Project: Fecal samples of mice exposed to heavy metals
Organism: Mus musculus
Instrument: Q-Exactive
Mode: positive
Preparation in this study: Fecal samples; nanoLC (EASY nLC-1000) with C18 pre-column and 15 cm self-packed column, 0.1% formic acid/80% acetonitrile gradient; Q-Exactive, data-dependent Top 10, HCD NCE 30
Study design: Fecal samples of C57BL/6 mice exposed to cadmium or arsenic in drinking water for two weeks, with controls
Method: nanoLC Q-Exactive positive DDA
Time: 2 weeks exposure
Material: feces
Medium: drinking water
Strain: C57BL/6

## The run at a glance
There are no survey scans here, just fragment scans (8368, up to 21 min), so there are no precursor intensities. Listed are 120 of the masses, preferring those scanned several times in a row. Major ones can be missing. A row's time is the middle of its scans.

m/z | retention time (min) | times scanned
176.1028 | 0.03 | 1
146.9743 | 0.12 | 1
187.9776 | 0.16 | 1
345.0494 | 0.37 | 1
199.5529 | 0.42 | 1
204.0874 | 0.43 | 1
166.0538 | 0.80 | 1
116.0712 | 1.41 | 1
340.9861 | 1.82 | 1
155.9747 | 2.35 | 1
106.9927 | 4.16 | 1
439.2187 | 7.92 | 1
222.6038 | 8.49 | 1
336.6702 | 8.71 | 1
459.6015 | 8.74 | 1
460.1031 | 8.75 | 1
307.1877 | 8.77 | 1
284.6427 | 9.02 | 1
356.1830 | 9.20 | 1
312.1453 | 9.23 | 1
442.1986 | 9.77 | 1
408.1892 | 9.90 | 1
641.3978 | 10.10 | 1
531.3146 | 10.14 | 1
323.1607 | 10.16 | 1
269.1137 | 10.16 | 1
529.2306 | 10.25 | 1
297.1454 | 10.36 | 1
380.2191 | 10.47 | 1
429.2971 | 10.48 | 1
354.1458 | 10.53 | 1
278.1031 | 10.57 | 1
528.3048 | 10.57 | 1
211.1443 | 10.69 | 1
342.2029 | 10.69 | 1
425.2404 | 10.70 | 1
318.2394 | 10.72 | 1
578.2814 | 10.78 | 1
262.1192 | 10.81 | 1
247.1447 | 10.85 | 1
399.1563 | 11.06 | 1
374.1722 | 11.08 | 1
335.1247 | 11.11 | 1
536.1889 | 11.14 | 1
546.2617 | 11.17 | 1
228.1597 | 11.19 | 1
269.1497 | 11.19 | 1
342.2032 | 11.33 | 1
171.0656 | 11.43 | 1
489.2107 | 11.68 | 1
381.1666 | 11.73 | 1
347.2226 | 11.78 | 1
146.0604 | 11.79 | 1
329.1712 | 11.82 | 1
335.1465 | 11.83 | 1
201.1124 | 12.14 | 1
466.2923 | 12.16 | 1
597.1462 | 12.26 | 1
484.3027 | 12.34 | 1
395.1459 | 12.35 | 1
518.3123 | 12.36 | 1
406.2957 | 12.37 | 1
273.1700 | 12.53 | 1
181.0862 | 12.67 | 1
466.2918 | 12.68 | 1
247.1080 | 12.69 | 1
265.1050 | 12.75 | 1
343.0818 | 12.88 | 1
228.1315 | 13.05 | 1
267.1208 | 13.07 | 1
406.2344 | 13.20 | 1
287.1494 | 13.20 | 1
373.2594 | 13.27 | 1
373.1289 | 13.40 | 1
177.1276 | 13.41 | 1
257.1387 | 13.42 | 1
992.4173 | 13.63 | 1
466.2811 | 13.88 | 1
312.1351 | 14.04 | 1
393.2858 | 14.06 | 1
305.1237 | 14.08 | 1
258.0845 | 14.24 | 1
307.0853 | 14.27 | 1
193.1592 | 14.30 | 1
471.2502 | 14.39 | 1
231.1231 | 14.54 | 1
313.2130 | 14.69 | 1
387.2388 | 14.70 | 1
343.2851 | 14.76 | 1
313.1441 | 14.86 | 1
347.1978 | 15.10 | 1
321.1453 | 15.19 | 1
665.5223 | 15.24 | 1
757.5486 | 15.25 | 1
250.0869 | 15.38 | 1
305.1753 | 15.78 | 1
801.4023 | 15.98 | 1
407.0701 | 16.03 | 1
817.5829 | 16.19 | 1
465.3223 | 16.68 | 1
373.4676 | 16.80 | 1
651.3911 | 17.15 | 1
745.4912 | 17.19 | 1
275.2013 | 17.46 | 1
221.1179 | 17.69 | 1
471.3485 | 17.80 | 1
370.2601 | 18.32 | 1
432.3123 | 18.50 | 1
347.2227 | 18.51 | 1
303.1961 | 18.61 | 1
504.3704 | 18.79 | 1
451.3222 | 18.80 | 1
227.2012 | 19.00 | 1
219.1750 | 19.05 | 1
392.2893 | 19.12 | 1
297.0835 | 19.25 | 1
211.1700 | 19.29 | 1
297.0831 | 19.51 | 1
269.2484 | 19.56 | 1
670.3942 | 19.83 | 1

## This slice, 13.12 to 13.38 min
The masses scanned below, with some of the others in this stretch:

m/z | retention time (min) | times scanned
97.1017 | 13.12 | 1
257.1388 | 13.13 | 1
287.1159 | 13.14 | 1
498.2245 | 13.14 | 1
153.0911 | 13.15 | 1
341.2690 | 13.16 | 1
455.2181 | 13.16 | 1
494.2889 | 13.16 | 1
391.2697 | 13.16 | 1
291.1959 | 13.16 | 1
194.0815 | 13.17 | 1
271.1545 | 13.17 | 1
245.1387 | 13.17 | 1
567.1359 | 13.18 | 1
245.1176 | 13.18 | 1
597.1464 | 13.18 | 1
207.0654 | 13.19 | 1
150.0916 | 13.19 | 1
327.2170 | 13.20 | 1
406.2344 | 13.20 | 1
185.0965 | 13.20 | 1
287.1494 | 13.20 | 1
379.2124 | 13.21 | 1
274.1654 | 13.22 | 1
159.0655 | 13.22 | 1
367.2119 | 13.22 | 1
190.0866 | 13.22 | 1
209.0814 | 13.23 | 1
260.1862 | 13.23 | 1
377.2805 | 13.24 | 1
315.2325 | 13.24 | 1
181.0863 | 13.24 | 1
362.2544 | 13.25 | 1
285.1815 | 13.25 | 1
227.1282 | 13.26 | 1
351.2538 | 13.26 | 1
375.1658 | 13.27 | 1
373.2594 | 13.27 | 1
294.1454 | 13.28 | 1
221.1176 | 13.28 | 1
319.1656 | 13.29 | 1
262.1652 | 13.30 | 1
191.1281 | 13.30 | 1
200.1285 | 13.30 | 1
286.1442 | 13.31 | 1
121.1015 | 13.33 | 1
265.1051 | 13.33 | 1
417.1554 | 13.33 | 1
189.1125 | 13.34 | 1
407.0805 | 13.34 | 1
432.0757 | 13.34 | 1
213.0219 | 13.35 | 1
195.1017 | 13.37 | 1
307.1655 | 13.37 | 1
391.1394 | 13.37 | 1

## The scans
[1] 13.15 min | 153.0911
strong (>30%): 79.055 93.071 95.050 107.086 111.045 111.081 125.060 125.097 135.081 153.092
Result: The ion is C9H13O2+. Estimated probability 1.00.

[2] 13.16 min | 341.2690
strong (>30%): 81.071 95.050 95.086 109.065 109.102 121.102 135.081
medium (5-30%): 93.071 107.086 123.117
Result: Likely formula C20H36O4 ([M+H]+, ion C20H37O4+). Estimated probability 0.83.

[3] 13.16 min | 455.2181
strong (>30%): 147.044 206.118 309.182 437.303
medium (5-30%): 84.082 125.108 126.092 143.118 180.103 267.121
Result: Small ions: 125.108 C7H13N2+, 84.082 C5H10N+. Formula candidates: C25H31N2O6+, score 0.14.

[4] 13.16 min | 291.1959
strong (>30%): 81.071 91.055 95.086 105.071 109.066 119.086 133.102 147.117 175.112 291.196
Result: The ion is C18H27O3+. Estimated probability 1.00.

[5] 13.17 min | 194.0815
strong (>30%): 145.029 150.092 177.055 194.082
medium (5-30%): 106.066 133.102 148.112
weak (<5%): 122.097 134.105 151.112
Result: The ion is C10H12NO3+. Estimated probability 0.99.

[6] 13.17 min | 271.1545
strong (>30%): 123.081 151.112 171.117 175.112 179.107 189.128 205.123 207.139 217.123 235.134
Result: Likely formula C14H22O5 ([M+H]+, ion C14H23O5+). Estimated probability 0.82.

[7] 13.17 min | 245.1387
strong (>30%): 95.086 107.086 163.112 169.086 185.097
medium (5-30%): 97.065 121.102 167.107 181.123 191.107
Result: Likely formula C12H20O5 ([M+H]+, ion C12H21O5+). Estimated probability 0.91.

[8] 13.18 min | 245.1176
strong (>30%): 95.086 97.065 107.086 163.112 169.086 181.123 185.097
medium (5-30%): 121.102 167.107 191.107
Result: The ion is C15H17O3+. Estimated probability 0.93.

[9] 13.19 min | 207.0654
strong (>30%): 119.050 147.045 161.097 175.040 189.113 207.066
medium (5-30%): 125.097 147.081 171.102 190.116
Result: The ion is C11H11O4+. Estimated probability 1.00.
Candidates for C11H12O5 [M+H-H2O]+, with the chance of each:
Sinapic acid, COc1cc(C=CC(=O)O)cc(OC)c1O: 7%
Garjasmin, COC(=O)C1=COC2OCC3(O)C=CC1C23: 3%
none of these: 90%

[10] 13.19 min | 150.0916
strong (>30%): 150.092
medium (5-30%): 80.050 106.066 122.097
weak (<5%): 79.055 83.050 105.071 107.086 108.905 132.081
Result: The ion is C9H12NO+. Estimated probability 1.00.

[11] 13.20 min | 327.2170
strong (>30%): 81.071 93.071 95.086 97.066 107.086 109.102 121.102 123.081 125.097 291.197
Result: The ion is C18H31O5+. Estimated probability 1.00.

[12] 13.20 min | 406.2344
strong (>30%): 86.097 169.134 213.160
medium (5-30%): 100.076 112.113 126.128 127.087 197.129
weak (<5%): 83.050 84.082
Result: Likely formula C21H31N3O5 ([M+H]+, ion C21H32N3O5+). Estimated probability 0.95.

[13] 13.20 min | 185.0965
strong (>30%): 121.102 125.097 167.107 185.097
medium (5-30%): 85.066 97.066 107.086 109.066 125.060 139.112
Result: Tentative composition C13H13O+. May be an in-source fragment.

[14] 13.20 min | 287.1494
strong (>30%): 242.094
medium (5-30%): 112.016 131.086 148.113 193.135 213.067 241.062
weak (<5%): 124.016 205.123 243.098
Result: Small ions: 148.113 C10H14N+.

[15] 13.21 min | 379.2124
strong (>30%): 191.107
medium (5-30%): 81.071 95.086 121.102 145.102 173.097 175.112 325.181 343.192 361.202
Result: The ion is C21H31O6+. Estimated probability 0.98.

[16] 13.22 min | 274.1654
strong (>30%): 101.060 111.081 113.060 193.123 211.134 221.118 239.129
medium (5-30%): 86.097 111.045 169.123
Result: The ion is C13H24NO5+. Estimated probability 1.00.

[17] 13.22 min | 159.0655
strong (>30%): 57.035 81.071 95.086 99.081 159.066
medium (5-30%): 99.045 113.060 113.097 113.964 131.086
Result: The ion is C7H11O4+. Estimated probability 0.99.

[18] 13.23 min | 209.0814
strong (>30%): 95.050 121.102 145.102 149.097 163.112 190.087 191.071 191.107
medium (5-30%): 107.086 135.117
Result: The ion is C11H13O4+. Estimated probability 1.00.

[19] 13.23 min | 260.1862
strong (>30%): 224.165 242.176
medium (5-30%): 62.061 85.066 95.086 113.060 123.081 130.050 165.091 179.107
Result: The ion is C13H26NO4+. Estimated probability 0.99.

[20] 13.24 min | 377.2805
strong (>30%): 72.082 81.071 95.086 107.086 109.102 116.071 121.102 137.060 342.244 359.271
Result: The ion is C22H37N2O3+. Estimated probability 0.96.

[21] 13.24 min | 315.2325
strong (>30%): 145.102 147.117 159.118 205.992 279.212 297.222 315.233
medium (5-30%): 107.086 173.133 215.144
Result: The ion is C21H31O2+. Estimated probability 1.00. Likely class: Steroids and steroid derivatives.

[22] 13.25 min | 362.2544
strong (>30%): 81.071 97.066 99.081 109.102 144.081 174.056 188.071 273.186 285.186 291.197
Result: The ion is C18H36NO6+. Estimated probability 0.98.

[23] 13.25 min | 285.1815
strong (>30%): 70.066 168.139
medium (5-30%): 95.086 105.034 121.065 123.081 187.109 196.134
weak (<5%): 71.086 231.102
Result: Likely formula C14H24N2O4 ([M+H]+, ion C14H25N2O4+). Estimated probability 0.80.

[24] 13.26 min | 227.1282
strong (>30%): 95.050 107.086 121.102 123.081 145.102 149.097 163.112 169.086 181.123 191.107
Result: The ion is C12H19O4+. Estimated probability 1.00.

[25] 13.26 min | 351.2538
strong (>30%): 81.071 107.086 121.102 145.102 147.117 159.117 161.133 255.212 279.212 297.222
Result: Likely formula C21H34O4 ([M+H]+, ion C21H35O4+). Estimated probability 0.86.

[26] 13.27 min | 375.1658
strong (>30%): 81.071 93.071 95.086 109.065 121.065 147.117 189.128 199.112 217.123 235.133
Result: Likely formula C17H26O9 ([M+H]+, ion C17H27O9+). Estimated probability 0.93.
Candidates for C17H26O9 [M+H]+, with the chance of each:
CC(CC=CCC(C)C(CC(=O)O)OC(=O)CC(=O)O)C(O)CC(=O)O: 38%
CC(O)(O)C1CC(=O)C(CCCCCCC(=O)OCC(=O)O)C1C(=O)O: 3%
none of these: 59%

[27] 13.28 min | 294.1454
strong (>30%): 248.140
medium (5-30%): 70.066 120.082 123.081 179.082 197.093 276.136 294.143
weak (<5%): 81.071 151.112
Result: Likely formula C14H19N3O4 ([M+H]+, ion C14H20N3O4+). Estimated probability 0.97.
Candidates for C14H19N3O4 [M+H]+, with the chance of each:
CCc1n[nH]c(=O)c(C(=O)N2CCCC2C(=O)O)c1CC (in silico): 11%
none of these: 89%

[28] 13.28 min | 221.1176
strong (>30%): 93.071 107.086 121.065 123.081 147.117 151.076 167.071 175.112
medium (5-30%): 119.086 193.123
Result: The ion is C13H17O3+. Estimated probability 1.00.

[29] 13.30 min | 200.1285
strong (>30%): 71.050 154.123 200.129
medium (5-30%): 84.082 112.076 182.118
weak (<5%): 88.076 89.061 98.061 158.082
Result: The ion is C10H18NO3+. Estimated probability 1.00.

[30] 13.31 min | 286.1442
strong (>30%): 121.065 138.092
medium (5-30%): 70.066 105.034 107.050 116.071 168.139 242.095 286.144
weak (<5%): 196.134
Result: Tentatively 3-(4-hydroxyphenyl)-N-[2-(4-hydroxyphenyl)ethyl]propanamide, O=C(CCc1ccc(O)cc1)NCCc1ccc(O)cc1 or a related isomer (C17H19NO3, [M+H]+). Estimated probability 0.52. Likely class: Phenols.
Candidates for C17H19NO3 [M+H]+, with the chance of each:
3-(4-hydroxyphenyl)-N-[2-(4-hydroxyphenyl)ethyl]propanamide, O=C(CCc1ccc(O)cc1)NCCc1ccc(O)cc1: 40%
none of these: 60%

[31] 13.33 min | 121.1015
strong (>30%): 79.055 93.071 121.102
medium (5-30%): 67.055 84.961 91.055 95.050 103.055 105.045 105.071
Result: The ion is C9H13+. Estimated probability 1.00.
Candidates for C9H14O [M+H-H2O]+, with the chance of each:
2-methylocta-3,5,7-trien-2-ol, C=CC=CC=CC(C)(C)O: 6%
nona-3,5,7-trien-2-ol, CC=CC=CC=CC(C)O: 6%
2,6-dimethylhept-5-en-3-yn-2-ol, CC(C)=CC#CC(C)(C)O: 4%
none of these: 84%

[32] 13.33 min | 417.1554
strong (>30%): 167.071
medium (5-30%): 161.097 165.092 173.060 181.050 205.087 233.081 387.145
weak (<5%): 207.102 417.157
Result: The ion is C22H25O8+. Estimated probability 0.97.

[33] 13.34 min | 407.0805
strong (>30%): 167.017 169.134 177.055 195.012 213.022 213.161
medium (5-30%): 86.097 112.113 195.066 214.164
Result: Small ions: 112.113 C7H14N+, 86.097 C5H12N+. Formula candidates: C11H23N2O10S2+, score 0.15.

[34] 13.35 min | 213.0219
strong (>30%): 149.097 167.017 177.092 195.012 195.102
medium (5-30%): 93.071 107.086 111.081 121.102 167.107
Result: Losses from the precursor: H2O to 195.012, CH2O2 to 167.017. Likely formula C9H8O4S ([M+H]+, ion C9H9O4S+). Much of the strong signal is not assigned to this ion.

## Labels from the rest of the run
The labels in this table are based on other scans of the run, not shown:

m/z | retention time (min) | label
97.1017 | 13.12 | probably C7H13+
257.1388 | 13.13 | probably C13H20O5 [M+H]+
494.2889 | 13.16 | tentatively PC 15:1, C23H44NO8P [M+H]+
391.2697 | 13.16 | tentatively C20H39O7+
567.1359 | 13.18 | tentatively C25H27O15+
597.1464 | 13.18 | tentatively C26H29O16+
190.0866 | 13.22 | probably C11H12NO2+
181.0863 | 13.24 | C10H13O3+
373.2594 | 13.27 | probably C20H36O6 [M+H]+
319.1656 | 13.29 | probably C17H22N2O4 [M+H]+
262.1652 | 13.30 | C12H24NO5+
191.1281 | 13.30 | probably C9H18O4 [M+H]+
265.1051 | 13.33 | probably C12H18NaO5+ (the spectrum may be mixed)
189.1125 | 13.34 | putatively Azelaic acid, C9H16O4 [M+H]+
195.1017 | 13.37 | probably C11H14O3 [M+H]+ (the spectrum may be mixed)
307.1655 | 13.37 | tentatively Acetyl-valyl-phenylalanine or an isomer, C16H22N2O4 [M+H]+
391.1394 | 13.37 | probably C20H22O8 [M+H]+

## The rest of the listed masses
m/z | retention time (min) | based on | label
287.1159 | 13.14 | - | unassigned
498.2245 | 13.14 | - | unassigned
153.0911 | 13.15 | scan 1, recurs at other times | C9H13O2+ (perhaps background, or a peak's tail)
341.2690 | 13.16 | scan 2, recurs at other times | probably C20H36O4 [M+H]+ (perhaps background, or a peak's tail)
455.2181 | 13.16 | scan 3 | unassigned
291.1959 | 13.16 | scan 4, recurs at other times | C18H27O3+ (perhaps background, or a peak's tail)
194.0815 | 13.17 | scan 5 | C10H12NO3+
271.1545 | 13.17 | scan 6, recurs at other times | probably C14H22O5 [M+H]+ (perhaps background, or a peak's tail)
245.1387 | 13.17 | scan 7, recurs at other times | probably C12H20O5 [M+H]+ (perhaps background, or a peak's tail)
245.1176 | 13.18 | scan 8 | C15H17O3+
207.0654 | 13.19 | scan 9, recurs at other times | C11H11O4+ (perhaps background, or a peak's tail)
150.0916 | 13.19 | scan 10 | C9H12NO+
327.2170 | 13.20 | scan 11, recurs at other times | C18H31O5+ (perhaps background, or a peak's tail)
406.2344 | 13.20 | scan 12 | probably C21H31N3O5 [M+H]+
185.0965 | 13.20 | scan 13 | tentatively C13H13O+
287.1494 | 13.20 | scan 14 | unassigned
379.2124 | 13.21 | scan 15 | C21H31O6+
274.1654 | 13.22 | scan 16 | C13H24NO5+
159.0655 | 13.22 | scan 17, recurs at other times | C7H11O4+ (perhaps background, or a peak's tail)
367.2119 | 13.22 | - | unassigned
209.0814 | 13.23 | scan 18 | C11H13O4+
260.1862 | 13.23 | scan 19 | C13H26NO4+
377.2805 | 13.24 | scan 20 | C22H37N2O3+
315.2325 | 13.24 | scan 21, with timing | probably [M+H-2H2O]+ of the molecule that gives 351.2538 (C21H34O4)
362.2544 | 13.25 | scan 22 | C18H36NO6+
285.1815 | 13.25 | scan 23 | probably C14H24N2O4 [M+H]+
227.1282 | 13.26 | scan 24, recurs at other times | C12H19O4+ (perhaps background, or a peak's tail)
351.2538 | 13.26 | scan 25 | probably C21H34O4 [M+H]+
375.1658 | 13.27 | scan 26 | probably C17H26O9 [M+H]+
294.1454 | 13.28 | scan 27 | probably C14H19N3O4 [M+H]+
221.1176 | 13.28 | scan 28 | C13H17O3+
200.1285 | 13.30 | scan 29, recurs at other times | C10H18NO3+ (perhaps background, or a peak's tail)
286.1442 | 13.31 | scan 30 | tentatively 3-(4-hydroxyphenyl)-N-[2-(4-hydroxyphenyl)ethyl]propanamide or an isomer, C17H19NO3 [M+H]+
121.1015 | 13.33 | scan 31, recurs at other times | C9H13+ (perhaps background, or a peak's tail)
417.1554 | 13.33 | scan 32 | C22H25O8+
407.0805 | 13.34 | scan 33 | unassigned
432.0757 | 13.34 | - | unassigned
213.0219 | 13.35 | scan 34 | probably C9H8O4S [M+H]+ (the spectrum may be mixed)

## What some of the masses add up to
- At 13.26 min, 2 masses probably come from one molecule, C21H34O4: 351.2538 [M+H]+ and 315.2325 [M+H-2H2O]+.